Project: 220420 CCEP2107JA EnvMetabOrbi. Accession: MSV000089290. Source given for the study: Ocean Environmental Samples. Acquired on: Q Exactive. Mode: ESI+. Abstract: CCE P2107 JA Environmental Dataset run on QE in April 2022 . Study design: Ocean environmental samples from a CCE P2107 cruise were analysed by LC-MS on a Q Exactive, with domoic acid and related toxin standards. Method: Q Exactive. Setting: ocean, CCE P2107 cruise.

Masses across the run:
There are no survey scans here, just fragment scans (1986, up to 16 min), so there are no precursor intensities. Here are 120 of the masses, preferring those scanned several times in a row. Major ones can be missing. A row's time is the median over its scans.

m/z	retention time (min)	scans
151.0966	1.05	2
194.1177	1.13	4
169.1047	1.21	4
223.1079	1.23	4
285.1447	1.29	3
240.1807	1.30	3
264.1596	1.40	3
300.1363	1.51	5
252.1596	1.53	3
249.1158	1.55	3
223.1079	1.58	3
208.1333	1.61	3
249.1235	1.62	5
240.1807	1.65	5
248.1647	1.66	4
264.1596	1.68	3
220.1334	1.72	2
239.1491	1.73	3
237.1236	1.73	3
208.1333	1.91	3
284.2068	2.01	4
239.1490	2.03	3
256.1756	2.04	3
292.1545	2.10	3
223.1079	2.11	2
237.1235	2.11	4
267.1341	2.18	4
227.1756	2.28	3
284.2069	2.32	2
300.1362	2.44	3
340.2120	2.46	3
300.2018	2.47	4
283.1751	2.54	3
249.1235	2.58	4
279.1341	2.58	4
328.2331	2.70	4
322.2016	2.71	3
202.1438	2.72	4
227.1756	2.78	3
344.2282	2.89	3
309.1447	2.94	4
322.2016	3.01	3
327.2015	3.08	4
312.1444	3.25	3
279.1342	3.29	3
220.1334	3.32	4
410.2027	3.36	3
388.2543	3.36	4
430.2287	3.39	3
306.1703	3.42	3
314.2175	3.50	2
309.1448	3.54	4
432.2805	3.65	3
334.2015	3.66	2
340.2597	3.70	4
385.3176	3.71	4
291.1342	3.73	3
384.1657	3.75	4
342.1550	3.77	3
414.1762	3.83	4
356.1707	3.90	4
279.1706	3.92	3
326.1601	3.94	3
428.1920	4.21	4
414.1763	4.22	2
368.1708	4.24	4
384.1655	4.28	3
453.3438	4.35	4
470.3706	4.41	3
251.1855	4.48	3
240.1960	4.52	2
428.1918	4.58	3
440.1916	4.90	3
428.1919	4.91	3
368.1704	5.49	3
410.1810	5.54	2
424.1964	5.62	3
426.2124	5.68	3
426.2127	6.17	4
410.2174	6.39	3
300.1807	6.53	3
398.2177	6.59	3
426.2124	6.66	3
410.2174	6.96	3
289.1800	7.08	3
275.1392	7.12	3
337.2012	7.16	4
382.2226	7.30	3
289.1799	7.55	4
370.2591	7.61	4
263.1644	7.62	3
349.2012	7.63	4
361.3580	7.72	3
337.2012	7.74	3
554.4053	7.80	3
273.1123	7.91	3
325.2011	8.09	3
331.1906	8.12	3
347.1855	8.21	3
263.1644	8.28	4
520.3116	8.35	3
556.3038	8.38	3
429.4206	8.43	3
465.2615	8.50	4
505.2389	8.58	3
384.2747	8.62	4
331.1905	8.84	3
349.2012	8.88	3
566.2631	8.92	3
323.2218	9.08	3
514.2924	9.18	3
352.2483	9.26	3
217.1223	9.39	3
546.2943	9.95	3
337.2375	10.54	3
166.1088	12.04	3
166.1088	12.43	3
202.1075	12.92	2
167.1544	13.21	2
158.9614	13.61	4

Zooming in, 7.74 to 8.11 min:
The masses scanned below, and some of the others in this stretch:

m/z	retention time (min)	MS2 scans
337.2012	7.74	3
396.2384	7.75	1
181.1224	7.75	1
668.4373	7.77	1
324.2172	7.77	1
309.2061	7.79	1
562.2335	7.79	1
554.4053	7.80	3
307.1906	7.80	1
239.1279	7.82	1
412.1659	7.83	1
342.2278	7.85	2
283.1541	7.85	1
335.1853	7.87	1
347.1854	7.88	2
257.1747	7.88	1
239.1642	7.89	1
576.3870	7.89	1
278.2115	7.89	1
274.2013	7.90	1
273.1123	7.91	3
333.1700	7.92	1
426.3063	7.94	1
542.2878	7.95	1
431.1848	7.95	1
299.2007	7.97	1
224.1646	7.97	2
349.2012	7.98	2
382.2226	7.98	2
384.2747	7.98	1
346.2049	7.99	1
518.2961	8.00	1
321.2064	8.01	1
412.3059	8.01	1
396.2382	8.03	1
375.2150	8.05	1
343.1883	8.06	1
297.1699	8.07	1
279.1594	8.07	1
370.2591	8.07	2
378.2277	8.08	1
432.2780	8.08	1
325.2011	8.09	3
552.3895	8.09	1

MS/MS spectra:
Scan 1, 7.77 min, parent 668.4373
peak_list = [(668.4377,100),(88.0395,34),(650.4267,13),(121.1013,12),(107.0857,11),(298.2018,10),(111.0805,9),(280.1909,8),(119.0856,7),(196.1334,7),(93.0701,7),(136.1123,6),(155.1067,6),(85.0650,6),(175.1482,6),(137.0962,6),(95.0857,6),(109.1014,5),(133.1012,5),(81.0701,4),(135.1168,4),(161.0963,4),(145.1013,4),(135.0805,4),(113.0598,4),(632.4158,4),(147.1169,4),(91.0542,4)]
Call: Ion formula C36H62NO10+; adduct and structure open.
Peak formulas, by exact mass: 668.4377: C36H62NO10+ precursor | 650.4267: C36H60NO9+ (loss of H2O) | 632.4158: C36H58NO8+ (loss of 2 H2O) | 298.2018: C16H28NO4+ | 280.1909: C16H26NO3+ | 196.1334: C11H18NO2+ | 175.1482: C13H19+ | 161.0963: C11H13O+ | 155.1067: C9H15O2+ | 147.1169: C11H15+ | 137.0962: C9H13O+ | 136.1123: C9H14N+ | 135.1168: C10H15+ | 135.0805: C9H11O+ | 119.0856: C9H11+ | 113.0598: C6H9O2+ | 111.0805: C7H11O+ | 109.1014: C8H13+ | 107.0857: C8H11+ | 95.0857: C7H11+ | 93.0701: C7H9+ | 91.0542: C7H7+ | 88.0395: C3H6NO2+ | 85.0650: C5H9O+ | 81.0701: C6H9+

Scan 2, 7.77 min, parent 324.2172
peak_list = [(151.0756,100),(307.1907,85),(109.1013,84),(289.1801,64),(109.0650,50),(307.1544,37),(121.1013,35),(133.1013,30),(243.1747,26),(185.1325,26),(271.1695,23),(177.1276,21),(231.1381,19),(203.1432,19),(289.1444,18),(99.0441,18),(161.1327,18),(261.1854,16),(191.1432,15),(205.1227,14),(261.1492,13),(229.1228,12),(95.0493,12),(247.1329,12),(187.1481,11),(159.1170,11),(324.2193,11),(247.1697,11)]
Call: Likely formula C18H26O4 ([M+NH4]+, ion C18H30NO4+).
Peak formulas, by exact mass: 324.2193: C18H30NO4+ precursor | 307.1907: C18H27O4+ (loss of NH3) | 289.1801: C18H25O3+ (loss of H2O + NH3) | 271.1695: C18H23O2+ (loss of 2 H2O + NH3) | 261.1854: C17H25O2+ (loss of CH5NO2) | 261.1492: C16H21O3+ | 247.1697: C16H23O2+ (loss of C2H7NO2) | 247.1329: C15H19O3+ | 243.1747: C17H23O+ | 231.1381: C15H19O2+ | 229.1228: C15H17O2+ | 205.1227: C13H17O2+ (loss of C5H13NO2) | 203.1432: C14H19O+ (loss of C4H11NO3) | 191.1432: C13H19O+ (loss of C5H11NO3) | 187.1481: C14H19+ (loss of C4H11NO4) | 177.1276: C12H17O+ (loss of C6H13NO3) | 161.1327: C12H17+ (loss of C6H13NO4) | 159.1170: C12H15+ (loss of C6H15NO4) | 151.0756: C9H11O2+ (loss of C9H19NO2) | 109.1013: C8H13+ | 109.0650: C7H9O+ | 99.0441: C5H7O2+ | 95.0493: C6H7O+

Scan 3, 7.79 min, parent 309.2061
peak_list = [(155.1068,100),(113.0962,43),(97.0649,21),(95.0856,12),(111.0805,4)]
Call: Ion formula C18H29O4+; adduct and structure open. Likely class: Organooxygen compounds.
Peak formulas, by exact mass: 155.1068: C9H15O2+ (loss of C9H14O2) | 113.0962: C7H13O+ (loss of C11H16O3) | 97.0649: C6H9O+ | 95.0856: C7H11+

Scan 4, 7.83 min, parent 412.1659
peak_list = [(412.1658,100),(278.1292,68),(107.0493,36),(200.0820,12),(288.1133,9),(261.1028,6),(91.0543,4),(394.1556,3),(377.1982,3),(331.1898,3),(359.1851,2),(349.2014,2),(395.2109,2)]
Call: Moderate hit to Coelenteramide, O=C(Cc1ccc(O)cc1)Nc1ncc(-c2ccc(O)cc2)nc1Cc1ccccc1; C25H21N3O3 as [M+H]+. The formula is firmer than the structure. Class: Benzenoids > Benzene and substituted derivatives.
Peak formulas, by exact mass: 412.1658: C25H22N3O3+ precursor | 394.1556: C25H20N3O2+ (loss of H2O) | 288.1133: C18H14N3O+ (loss of C7H8O2) | 278.1292: C17H16N3O+ (loss of C8H6O2) | 261.1028: C17H13N2O+ (loss of C8H9NO2) | 200.0820: C11H10N3O+ | 107.0493: C7H7O+ | 91.0543: C7H7+

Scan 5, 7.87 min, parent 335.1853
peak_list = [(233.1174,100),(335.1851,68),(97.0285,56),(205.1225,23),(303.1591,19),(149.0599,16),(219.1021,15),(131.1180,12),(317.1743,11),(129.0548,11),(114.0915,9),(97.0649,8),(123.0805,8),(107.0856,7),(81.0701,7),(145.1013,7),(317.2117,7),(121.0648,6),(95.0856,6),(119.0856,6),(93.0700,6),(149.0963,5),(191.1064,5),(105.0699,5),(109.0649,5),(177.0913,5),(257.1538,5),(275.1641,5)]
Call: Ion formula C19H27O5+; adduct and structure open.
Peak formulas, by exact mass: 335.1851: C19H27O5+ precursor | 317.1743: C19H25O4+ (loss of H2O) | 303.1591: C18H23O4+ (loss of CH4O) | 275.1641: C17H23O3+ (loss of C2H4O2) | 257.1538: C17H21O2+ (loss of C2H6O3) | 233.1174: C14H17O3+ (loss of C5H10O2) | 219.1021: C13H15O3+ (loss of C6H12O2) | 205.1225: C13H17O2+ (loss of C6H10O3) | 191.1064: C12H15O2+ (loss of C7H12O3) | 177.0913: C11H13O2+ (loss of C8H14O3) | 149.0963: C10H13O+ (loss of C9H14O4) | 149.0599: C9H9O2+ (loss of C10H18O3) | 129.0548: C6H9O3+ | 123.0805: C8H11O+ | 121.0648: C8H9O+ | 119.0856: C9H11+ | 109.0649: C7H9O+ | 107.0856: C8H11+ | 105.0699: C8H9+ | 97.0649: C6H9O+ | 97.0285: C5H5O2+ | 95.0856: C7H11+ | 93.0700: C7H9+ | 81.0701: C6H9+

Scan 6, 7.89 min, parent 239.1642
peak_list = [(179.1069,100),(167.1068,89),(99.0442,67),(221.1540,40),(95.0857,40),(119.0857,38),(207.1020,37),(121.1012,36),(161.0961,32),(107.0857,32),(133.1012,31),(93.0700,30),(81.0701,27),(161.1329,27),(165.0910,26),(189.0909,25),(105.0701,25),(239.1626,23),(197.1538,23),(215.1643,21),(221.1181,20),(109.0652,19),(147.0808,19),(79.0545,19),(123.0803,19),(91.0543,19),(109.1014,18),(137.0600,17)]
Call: Ion formula C14H23O3+; adduct and structure open.
Peak formulas, by exact mass: 239.1626: C14H23O3+ precursor | 221.1540: C14H21O2+ (loss of H2O) | 197.1538: C12H21O2+ (loss of C2H2O) | 179.1069: C11H15O2+ (loss of C3H8O) | 167.1068: C10H15O2+ (loss of C4H8O) | 165.0910: C10H13O2+ (loss of C4H10O) | 161.1329: C12H17+ (loss of C2H6O3) | 161.0961: C11H13O+ | 137.0600: C8H9O2+ (loss of C6H14O) | 123.0803: C8H11O+ (loss of C6H12O2) | 119.0857: C9H11+ (loss of C5H12O3) | 109.1014: C8H13+ (loss of C6H10O3) | 109.0652: C7H9O+ (loss of C7H14O2) | 107.0857: C8H11+ (loss of C6H12O3) | 105.0701: C8H9+ (loss of C6H14O3) | 99.0442: C5H7O2+ (loss of C9H16O) | 95.0857: C7H11+ (loss of C7H12O3) | 93.0700: C7H9+ (loss of C7H14O3) | 91.0543: C7H7+ (loss of C7H16O3) | 81.0701: C6H9+ (loss of C8H14O3) | 79.0545: C6H7+ (loss of C8H16O3)

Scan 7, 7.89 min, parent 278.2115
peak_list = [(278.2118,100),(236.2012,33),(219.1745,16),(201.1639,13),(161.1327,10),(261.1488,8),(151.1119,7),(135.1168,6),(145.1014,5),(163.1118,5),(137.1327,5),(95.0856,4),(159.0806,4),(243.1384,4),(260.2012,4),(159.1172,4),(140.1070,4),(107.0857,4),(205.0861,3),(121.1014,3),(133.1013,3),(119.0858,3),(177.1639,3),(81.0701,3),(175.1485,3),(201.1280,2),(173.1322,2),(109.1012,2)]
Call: Likely formula C17H27NO2 ([M+H]+, ion C17H28NO2+).
Peak formulas, by exact mass: 278.2118: C17H28NO2+ precursor | 260.2012: C17H26NO+ (loss of H2O) | 236.2012: C15H26NO+ (loss of C2H2O) | 219.1745: C15H23O+ (loss of C2H5NO) | 201.1639: C15H21+ (loss of C2H7NO2) | 201.1280: C14H17O+ | 177.1639: C13H21+ (loss of C4H7NO2) | 175.1485: C13H19+ (loss of C4H9NO2) | 173.1322: C13H17+ (loss of C4H11NO2) | 163.1118: C11H15O+ (loss of C6H13NO) | 161.1327: C12H17+ (loss of C5H11NO2) | 159.1172: C12H15+ (loss of C5H13NO2) | 151.1119: C10H15O+ (loss of C7H13NO) | 140.1070: C8H14NO+ (loss of C9H14O) | 137.1327: C10H17+ (loss of C7H11NO2) | 135.1168: C10H15+ (loss of C7H13NO2) | 119.0858: C9H11+ (loss of C8H17NO2) | 109.1012: C8H13+ (loss of C9H15NO2) | 107.0857: C8H11+ (loss of C9H17NO2) | 95.0856: C7H11+ (loss of C10H17NO2) | 81.0701: C6H9+ (loss of C11H19NO2)

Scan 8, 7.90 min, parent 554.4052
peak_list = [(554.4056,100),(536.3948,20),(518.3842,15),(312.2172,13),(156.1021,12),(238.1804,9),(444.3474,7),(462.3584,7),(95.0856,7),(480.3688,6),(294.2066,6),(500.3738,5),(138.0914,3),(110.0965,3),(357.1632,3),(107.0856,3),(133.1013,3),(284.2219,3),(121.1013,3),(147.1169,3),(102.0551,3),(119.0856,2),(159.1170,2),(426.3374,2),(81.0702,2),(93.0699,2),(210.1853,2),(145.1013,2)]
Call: Likely formula C31H55NO7 ([M+H]+, ion C31H56NO7+).
Peak formulas, by exact mass: 554.4056: C31H56NO7+ precursor | 536.3948: C31H54NO6+ (loss of H2O) | 518.3842: C31H52NO5+ (loss of 2 H2O) | 500.3738: C31H50NO4+ (loss of 3 H2O) | 480.3688: C28H50NO5+ (loss of C3H6O2) | 462.3584: C28H48NO4+ (loss of C3H8O3) | 444.3474: C28H46NO3+ | 426.3374: C28H44NO2+ | 312.2172: C17H30NO4+ | 294.2066: C17H28NO3+ | 284.2219: C16H30NO3+ | 238.1804: C14H24NO2+ | 210.1853: C13H24NO+ | 159.1170: C12H15+ | 156.1021: C8H14NO2+ | 147.1169: C11H15+ | 138.0914: C8H12NO+ | 119.0856: C9H11+ | 110.0965: C7H12N+ | 107.0856: C8H11+ | 102.0551: C4H8NO2+ | 95.0856: C7H11+ | 93.0699: C7H9+ | 81.0702: C6H9+

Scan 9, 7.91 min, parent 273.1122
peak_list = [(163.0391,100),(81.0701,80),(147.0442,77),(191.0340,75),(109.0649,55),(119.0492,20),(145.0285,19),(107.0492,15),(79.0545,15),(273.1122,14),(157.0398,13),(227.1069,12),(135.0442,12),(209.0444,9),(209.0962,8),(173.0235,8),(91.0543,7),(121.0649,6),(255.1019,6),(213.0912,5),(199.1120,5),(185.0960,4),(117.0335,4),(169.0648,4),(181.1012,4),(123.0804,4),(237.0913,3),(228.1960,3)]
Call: Ion formula C16H17O4+; adduct and structure open.
Peak formulas, by exact mass: 273.1122: C16H17O4+ precursor | 255.1019: C16H15O3+ (loss of H2O) | 227.1069: C15H15O2+ (loss of CH2O2) | 213.0912: C14H13O2+ (loss of C2H4O2) | 209.0962: C15H13O+ (loss of CH2O2 + H2O) | 199.1120: C14H15O+ (loss of C2H2O3) | 191.0340: C10H7O4+ (loss of C6H10) | 185.0960: C13H13O+ (loss of C3H4O3) | 163.0391: C9H7O3+ (loss of C7H10O) | 147.0442: C9H7O2+ (loss of C7H10O2) | 145.0285: C9H5O2+ (loss of C7H12O2) | 135.0442: C8H7O2+ (loss of C8H10O2) | 121.0649: C8H9O+ (loss of C8H8O3) | 119.0492: C8H7O+ (loss of C8H10O3) | 117.0335: C8H5O+ (loss of C8H12O3) | 109.0649: C7H9O+ (loss of C9H8O3) | 107.0492: C7H7O+ (loss of C9H10O3) | 91.0543: C7H7+ (loss of C9H10O4) | 81.0701: C6H9+ (loss of C10H8O4) | 79.0545: C6H7+ (loss of C10H10O4)

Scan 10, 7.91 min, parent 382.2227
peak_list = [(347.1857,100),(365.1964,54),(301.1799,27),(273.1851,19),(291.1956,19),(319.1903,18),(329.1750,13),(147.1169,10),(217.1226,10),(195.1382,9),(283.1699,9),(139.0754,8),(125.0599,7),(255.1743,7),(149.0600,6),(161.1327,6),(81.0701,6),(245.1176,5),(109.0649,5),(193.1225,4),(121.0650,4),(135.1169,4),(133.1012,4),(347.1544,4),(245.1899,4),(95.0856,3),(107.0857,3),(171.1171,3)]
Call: Likely formula C20H28O6 ([M+NH4]+, ion C20H32NO6+).
Peak formulas, by exact mass: 365.1964: C20H29O6+ (loss of NH3) | 347.1857: C20H27O5+ (loss of H2O + NH3) | 329.1750: C20H25O4+ (loss of 2 H2O + NH3) | 319.1903: C19H27O4+ (loss of CH5NO2) | 301.1799: C19H25O3+ | 291.1956: C18H27O3+ (loss of C2H5NO3) | 283.1699: C19H23O2+ | 273.1851: C18H25O2+ (loss of C2H7NO4) | 255.1743: C18H23O+ | 217.1226: C14H17O2+ (loss of C6H15NO4) | 195.1382: C12H19O2+ (loss of C8H13NO4) | 193.1225: C12H17O2+ (loss of C8H15NO4) | 161.1327: C12H17+ | 149.0600: C9H9O2+ | 147.1169: C11H15+ | 139.0754: C8H11O2+ | 135.1169: C10H15+ | 125.0599: C7H9O2+ | 121.0650: C8H9O+ | 109.0649: C7H9O+ | 81.0701: C6H9+

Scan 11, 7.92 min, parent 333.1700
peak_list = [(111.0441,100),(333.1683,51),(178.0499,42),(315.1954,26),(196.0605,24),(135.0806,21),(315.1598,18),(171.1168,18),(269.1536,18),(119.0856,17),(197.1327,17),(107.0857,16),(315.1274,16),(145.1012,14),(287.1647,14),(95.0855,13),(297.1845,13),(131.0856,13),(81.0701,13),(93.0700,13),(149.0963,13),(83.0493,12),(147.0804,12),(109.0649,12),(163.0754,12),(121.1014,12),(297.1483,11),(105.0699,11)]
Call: Ion formula C19H25O5+; adduct and structure open.
Peak formulas, by exact mass: 333.1683: C19H25O5+ precursor | 315.1598: C19H23O4+ (loss of H2O) | 297.1483: C19H21O3+ (loss of 2 H2O) | 287.1647: C18H23O3+ (loss of CH2O2) | 269.1536: C18H21O2+ (loss of CH2O2 + H2O) | 197.1327: C15H17+ (loss of C4H8O5) | 171.1168: C13H15+ (loss of C6H10O5) | 163.0754: C10H11O2+ (loss of C9H14O3) | 149.0963: C10H13O+ (loss of C9H12O4) | 147.0804: C10H11O+ (loss of C9H14O4) | 135.0806: C9H11O+ (loss of C10H14O4) | 131.0856: C10H11+ | 119.0856: C9H11+ | 111.0441: C6H7O2+ | 109.0649: C7H9O+ | 107.0857: C8H11+ | 105.0699: C8H9+ | 95.0855: C7H11+ | 93.0700: C7H9+ | 83.0493: C5H7O+ | 81.0701: C6H9+

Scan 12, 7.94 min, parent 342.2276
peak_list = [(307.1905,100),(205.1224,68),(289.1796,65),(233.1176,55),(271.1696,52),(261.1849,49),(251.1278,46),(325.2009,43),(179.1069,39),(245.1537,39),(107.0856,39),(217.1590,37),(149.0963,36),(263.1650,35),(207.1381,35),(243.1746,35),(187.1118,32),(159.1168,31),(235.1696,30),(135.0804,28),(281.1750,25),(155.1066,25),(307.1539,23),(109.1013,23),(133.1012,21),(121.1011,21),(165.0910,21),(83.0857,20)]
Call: Ion formula C18H32NO5+; adduct and structure open.
Peak formulas, by exact mass: 325.2009: C18H29O5+ (loss of NH3) | 307.1905: C18H27O4+ (loss of H2O + NH3) | 289.1796: C18H25O3+ (loss of 2 H2O + NH3) | 281.1750: C16H25O4+ (loss of C2H7NO) | 271.1696: C18H23O2+ | 263.1650: C16H23O3+ | 261.1849: C17H25O2+ | 245.1537: C16H21O2+ | 243.1746: C17H23O+ | 235.1696: C15H23O2+ (loss of C3H9NO3) | 217.1590: C15H21O+ | 207.1381: C13H19O2+ (loss of C5H13NO3) | 187.1118: C13H15O+ | 179.1069: C11H15O2+ (loss of C7H17NO3) | 165.0910: C10H13O2+ (loss of C8H19NO3) | 159.1168: C12H15+ | 155.1066: C9H15O2+ (loss of C9H17NO3) | 149.0963: C10H13O+ (loss of C8H19NO4) | 135.0804: C9H11O+ | 109.1013: C8H13+ | 107.0856: C8H11+ | 83.0857: C6H11+

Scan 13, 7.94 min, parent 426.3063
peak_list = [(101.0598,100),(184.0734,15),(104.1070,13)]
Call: Precursor ion composition C20H44NO8+; no structure assigned.
Peak formulas, by exact mass: 101.0598: C5H9O2+

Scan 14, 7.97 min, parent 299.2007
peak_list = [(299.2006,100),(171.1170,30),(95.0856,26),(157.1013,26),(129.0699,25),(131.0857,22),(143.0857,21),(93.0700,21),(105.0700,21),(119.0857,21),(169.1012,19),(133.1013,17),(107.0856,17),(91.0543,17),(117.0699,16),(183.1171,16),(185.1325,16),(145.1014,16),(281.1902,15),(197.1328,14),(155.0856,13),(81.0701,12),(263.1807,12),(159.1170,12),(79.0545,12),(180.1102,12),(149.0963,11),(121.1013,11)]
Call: Ion formula C20H27O2+; adduct and structure open.
Peak formulas, by exact mass: 299.2006: C20H27O2+ precursor | 281.1902: C20H25O+ (loss of H2O) | 263.1807: C20H23+ (loss of 2 H2O) | 197.1328: C15H17+ (loss of C5H10O2) | 185.1325: C14H17+ (loss of C6H10O2) | 183.1171: C14H15+ (loss of C6H12O2) | 171.1170: C13H15+ (loss of C7H12O2) | 169.1012: C13H13+ (loss of C7H14O2) | 159.1170: C12H15+ (loss of C8H12O2) | 157.1013: C12H13+ (loss of C8H14O2) | 155.0856: C12H11+ (loss of C8H16O2) | 149.0963: C10H13O+ (loss of C10H14O) | 143.0857: C11H11+ (loss of C9H16O2) | 131.0857: C10H11+ (loss of C10H16O2) | 129.0699: C10H9+ (loss of C10H18O2) | 119.0857: C9H11+ (loss of C11H16O2) | 117.0699: C9H9+ (loss of C11H18O2) | 107.0856: C8H11+ (loss of C12H16O2) | 105.0700: C8H9+ (loss of C12H18O2) | 95.0856: C7H11+ | 93.0700: C7H9+ | 91.0543: C7H7+ | 81.0701: C6H9+ | 79.0545: C6H7+

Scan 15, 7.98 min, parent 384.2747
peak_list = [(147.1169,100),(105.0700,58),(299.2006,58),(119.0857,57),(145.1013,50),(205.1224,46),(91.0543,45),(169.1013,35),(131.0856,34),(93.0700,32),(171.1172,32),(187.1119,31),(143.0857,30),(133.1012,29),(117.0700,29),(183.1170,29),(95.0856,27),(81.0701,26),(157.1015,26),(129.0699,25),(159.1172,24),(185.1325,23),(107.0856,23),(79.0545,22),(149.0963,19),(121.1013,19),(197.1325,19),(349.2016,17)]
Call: Likely formula C21H34O5 ([M+NH4]+, ion C21H38NO5+).
Peak formulas, by exact mass: 299.2006: C20H27O2+ | 205.1224: C13H17O2+ | 197.1325: C15H17+ | 187.1119: C13H15O+ | 185.1325: C14H17+ | 183.1170: C14H15+ | 171.1172: C13H15+ | 169.1013: C13H13+ | 159.1172: C12H15+ | 157.1015: C12H13+ | 149.0963: C10H13O+ | 147.1169: C11H15+ | 143.0857: C11H11+ | 131.0856: C10H11+ | 129.0699: C10H9+ | 119.0857: C9H11+ | 117.0700: C9H9+ | 107.0856: C8H11+ | 105.0700: C8H9+ | 95.0856: C7H11+ | 93.0700: C7H9+ | 91.0543: C7H7+ | 81.0701: C6H9+ | 79.0545: C6H7+

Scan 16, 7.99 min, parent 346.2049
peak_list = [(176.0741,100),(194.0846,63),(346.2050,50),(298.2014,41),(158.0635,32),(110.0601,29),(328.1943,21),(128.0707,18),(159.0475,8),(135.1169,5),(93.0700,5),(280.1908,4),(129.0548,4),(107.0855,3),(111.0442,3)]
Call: Ion formula probably C17H32NO4S+.
Peak formulas, by exact mass: 346.2050: C17H32NO4S+ precursor | 328.1943: C17H30NO3S+ (loss of H2O) | 298.2014: C16H28NO4+ (loss of CH4S) | 280.1908: C16H26NO3+ | 194.0846: C7H16NO3S+ (loss of C10H16O) | 176.0741: C7H14NO2S+ (loss of C10H18O2) | 159.0475: C7H11O2S+ (loss of C10H21NO2) | 158.0635: C7H12NOS+ (loss of C10H20O3) | 135.1169: C10H15+ | 128.0707: C6H10NO2+ | 110.0601: C6H8NO+ | 93.0700: C7H9+

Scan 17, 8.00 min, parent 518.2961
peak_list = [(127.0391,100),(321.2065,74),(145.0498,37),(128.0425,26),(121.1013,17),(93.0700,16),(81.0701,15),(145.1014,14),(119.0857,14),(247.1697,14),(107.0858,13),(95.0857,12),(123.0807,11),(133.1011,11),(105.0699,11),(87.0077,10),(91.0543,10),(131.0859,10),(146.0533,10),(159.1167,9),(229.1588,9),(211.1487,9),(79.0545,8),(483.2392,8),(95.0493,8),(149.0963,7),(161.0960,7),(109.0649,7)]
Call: Ion formula probably C25H44NO10+.
Peak formulas, by exact mass: 321.2065: C19H29O4+ (loss of C6H15NO6) | 247.1697: C16H23O2+ | 229.1588: C16H21O+ | 211.1487: C16H19+ | 161.0960: C11H13O+ | 159.1167: C12H15+ | 149.0963: C10H13O+ | 145.0498: C6H9O4+ | 131.0859: C10H11+ | 127.0391: C6H7O3+ | 123.0807: C8H11O+ | 119.0857: C9H11+ | 109.0649: C7H9O+ | 107.0858: C8H11+ | 105.0699: C8H9+ | 95.0857: C7H11+ | 95.0493: C6H7O+ | 93.0700: C7H9+ | 91.0543: C7H7+ | 87.0077: C3H3O3+ | 81.0701: C6H9+ | 79.0545: C6H7+

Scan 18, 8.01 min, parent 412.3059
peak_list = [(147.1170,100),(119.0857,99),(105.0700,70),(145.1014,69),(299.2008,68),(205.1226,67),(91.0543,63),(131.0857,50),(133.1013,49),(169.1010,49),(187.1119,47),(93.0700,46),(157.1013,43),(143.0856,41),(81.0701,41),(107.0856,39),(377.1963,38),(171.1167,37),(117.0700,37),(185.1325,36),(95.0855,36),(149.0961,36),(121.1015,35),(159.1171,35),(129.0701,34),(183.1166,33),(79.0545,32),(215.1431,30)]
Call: Likely formula C23H38O5 ([M+NH4]+, ion C23H42NO5+).
Peak formulas, by exact mass: 299.2008: C20H27O2+ | 215.1431: C15H19O+ | 205.1226: C13H17O2+ | 187.1119: C13H15O+ | 185.1325: C14H17+ | 183.1166: C14H15+ | 171.1167: C13H15+ | 169.1010: C13H13+ | 159.1171: C12H15+ | 157.1013: C12H13+ | 149.0961: C10H13O+ | 147.1170: C11H15+ | 143.0856: C11H11+ | 131.0857: C10H11+ | 129.0701: C10H9+ | 119.0857: C9H11+ | 117.0700: C9H9+ | 107.0856: C8H11+ | 105.0700: C8H9+ | 95.0855: C7H11+ | 93.0700: C7H9+ | 91.0543: C7H7+ | 81.0701: C6H9+ | 79.0545: C6H7+

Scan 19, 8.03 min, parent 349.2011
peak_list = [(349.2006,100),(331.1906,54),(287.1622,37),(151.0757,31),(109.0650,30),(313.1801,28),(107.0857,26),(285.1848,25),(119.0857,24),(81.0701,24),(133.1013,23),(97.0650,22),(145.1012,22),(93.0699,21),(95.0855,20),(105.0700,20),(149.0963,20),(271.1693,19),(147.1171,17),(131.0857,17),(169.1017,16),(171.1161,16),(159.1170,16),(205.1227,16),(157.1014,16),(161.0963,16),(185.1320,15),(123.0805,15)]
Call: Ion formula C20H29O5+; adduct and structure open.
Peak formulas, by exact mass: 349.2006: C20H29O5+ precursor | 331.1906: C20H27O4+ (loss of H2O) | 313.1801: C20H25O3+ (loss of 2 H2O) | 285.1848: C19H25O2+ (loss of CH2O2 + H2O) | 271.1693: C18H23O2+ (loss of C2H6O3) | 205.1227: C13H17O2+ (loss of C7H12O3) | 185.1320: C14H17+ (loss of C6H12O5) | 171.1161: C13H15+ (loss of C7H14O5) | 169.1017: C13H13+ (loss of C7H16O5) | 161.0963: C11H13O+ (loss of C9H16O4) | 159.1170: C12H15+ (loss of C8H14O5) | 157.1014: C12H13+ (loss of C8H16O5) | 151.0757: C9H11O2+ (loss of C11H18O3) | 149.0963: C10H13O+ | 147.1171: C11H15+ | 131.0857: C10H11+ | 123.0805: C8H11O+ | 119.0857: C9H11+ | 109.0650: C7H9O+ | 107.0857: C8H11+ | 105.0700: C8H9+ | 97.0650: C6H9O+ | 95.0855: C7H11+ | 93.0699: C7H9+ | 81.0701: C6H9+

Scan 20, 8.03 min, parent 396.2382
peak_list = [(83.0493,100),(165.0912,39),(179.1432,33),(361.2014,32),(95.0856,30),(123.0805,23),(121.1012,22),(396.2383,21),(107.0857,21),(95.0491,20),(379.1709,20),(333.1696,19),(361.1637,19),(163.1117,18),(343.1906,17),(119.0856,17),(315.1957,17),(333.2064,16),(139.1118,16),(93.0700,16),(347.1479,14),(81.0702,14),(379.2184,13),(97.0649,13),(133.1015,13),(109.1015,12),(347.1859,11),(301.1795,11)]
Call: Ion formula C21H34NO6+; adduct and structure open.
Peak formulas, by exact mass: 396.2383: C21H34NO6+ precursor | 361.2014: C21H29O5+ (loss of H2O + NH3) | 347.1859: C20H27O5+ | 343.1906: C21H27O4+ (loss of 2 H2O + NH3) | 333.2064: C20H29O4+ (loss of CH5NO2) | 333.1696: C19H25O5+ | 315.1957: C20H27O3+ | 301.1795: C19H25O3+ | 179.1432: C12H19O+ | 165.0912: C10H13O2+ | 163.1117: C11H15O+ | 139.1118: C9H15O+ | 123.0805: C8H11O+ | 119.0856: C9H11+ | 109.1015: C8H13+ | 107.0857: C8H11+ | 97.0649: C6H9O+ | 95.0856: C7H11+ | 95.0491: C6H7O+ | 93.0700: C7H9+ | 83.0493: C5H7O+ | 81.0702: C6H9+

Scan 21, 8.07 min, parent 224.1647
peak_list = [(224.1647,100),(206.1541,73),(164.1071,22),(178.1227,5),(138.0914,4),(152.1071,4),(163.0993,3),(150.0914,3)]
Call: Likely formula C13H21NO2 ([M+H]+, ion C13H22NO2+).
Peak formulas, by exact mass: 224.1647: C13H22NO2+ precursor | 206.1541: C13H20NO+ (loss of H2O) | 178.1227: C11H16NO+ (loss of C2H6O) | 164.1071: C10H14NO+ (loss of C3H8O) | 152.1071: C9H14NO+ (loss of C4H8O) | 138.0914: C8H12NO+ (loss of C5H10O)

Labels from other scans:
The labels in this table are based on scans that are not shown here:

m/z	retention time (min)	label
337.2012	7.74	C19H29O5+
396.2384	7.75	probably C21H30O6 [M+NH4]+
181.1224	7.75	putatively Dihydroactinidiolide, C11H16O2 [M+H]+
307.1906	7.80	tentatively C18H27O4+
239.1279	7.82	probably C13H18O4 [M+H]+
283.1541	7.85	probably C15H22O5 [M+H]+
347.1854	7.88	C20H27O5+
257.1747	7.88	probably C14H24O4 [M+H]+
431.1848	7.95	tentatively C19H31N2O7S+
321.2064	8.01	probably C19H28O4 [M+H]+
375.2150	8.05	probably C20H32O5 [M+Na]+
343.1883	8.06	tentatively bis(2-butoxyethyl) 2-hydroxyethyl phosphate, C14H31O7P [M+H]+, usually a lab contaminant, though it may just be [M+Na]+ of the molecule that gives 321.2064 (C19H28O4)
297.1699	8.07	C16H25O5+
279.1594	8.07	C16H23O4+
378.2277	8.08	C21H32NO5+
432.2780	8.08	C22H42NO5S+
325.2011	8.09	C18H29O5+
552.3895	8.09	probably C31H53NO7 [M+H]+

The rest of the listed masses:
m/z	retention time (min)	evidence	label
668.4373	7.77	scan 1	C36H62NO10+
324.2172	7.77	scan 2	probably C18H26O4 [M+NH4]+
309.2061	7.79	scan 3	C18H29O4+
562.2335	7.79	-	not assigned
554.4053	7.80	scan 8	probably C31H55NO7 [M+H]+
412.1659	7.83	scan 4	tentatively Coelenteramide or an isomer, C25H21N3O3 [M+H]+
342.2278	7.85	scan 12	C18H32NO5+
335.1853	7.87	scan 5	C19H27O5+
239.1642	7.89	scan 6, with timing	probably [M+H-H2O]+ of the molecule that gives 257.1747 (C14H24O4)
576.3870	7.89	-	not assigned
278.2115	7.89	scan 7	probably C17H27NO2 [M+H]+
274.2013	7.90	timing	probably [M+NH4]+ of the molecule that gives 257.1747 (C14H24O4)
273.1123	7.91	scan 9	C16H17O4+
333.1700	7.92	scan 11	C19H25O5+
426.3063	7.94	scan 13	C20H44NO8+
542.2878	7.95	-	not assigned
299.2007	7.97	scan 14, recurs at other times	C20H27O2+ (perhaps background, or a peak's tail)
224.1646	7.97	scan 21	probably C13H21NO2 [M+H]+
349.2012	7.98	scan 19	C20H29O5+
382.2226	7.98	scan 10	probably C20H28O6 [M+NH4]+
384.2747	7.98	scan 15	probably C21H34O5 [M+NH4]+
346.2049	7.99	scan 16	tentatively C17H32NO4S+
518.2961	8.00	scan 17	tentatively C25H44NO10+
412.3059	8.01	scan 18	probably C23H38O5 [M+NH4]+
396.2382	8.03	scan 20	C21H34NO6+
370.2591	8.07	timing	probably [M+NH4]+ of the molecule that gives 375.2150 (C20H32O5)

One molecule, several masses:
- At 7.88 min, 3 masses probably come from one molecule, C14H24O4: 257.1747 [M+H]+, 274.2013 [M+NH4]+ and 239.1642 [M+H-H2O]+.
- At 8.05 min, 2 masses probably come from one molecule, C20H32O5: 375.2150 [M+Na]+ and 370.2591 [M+NH4]+.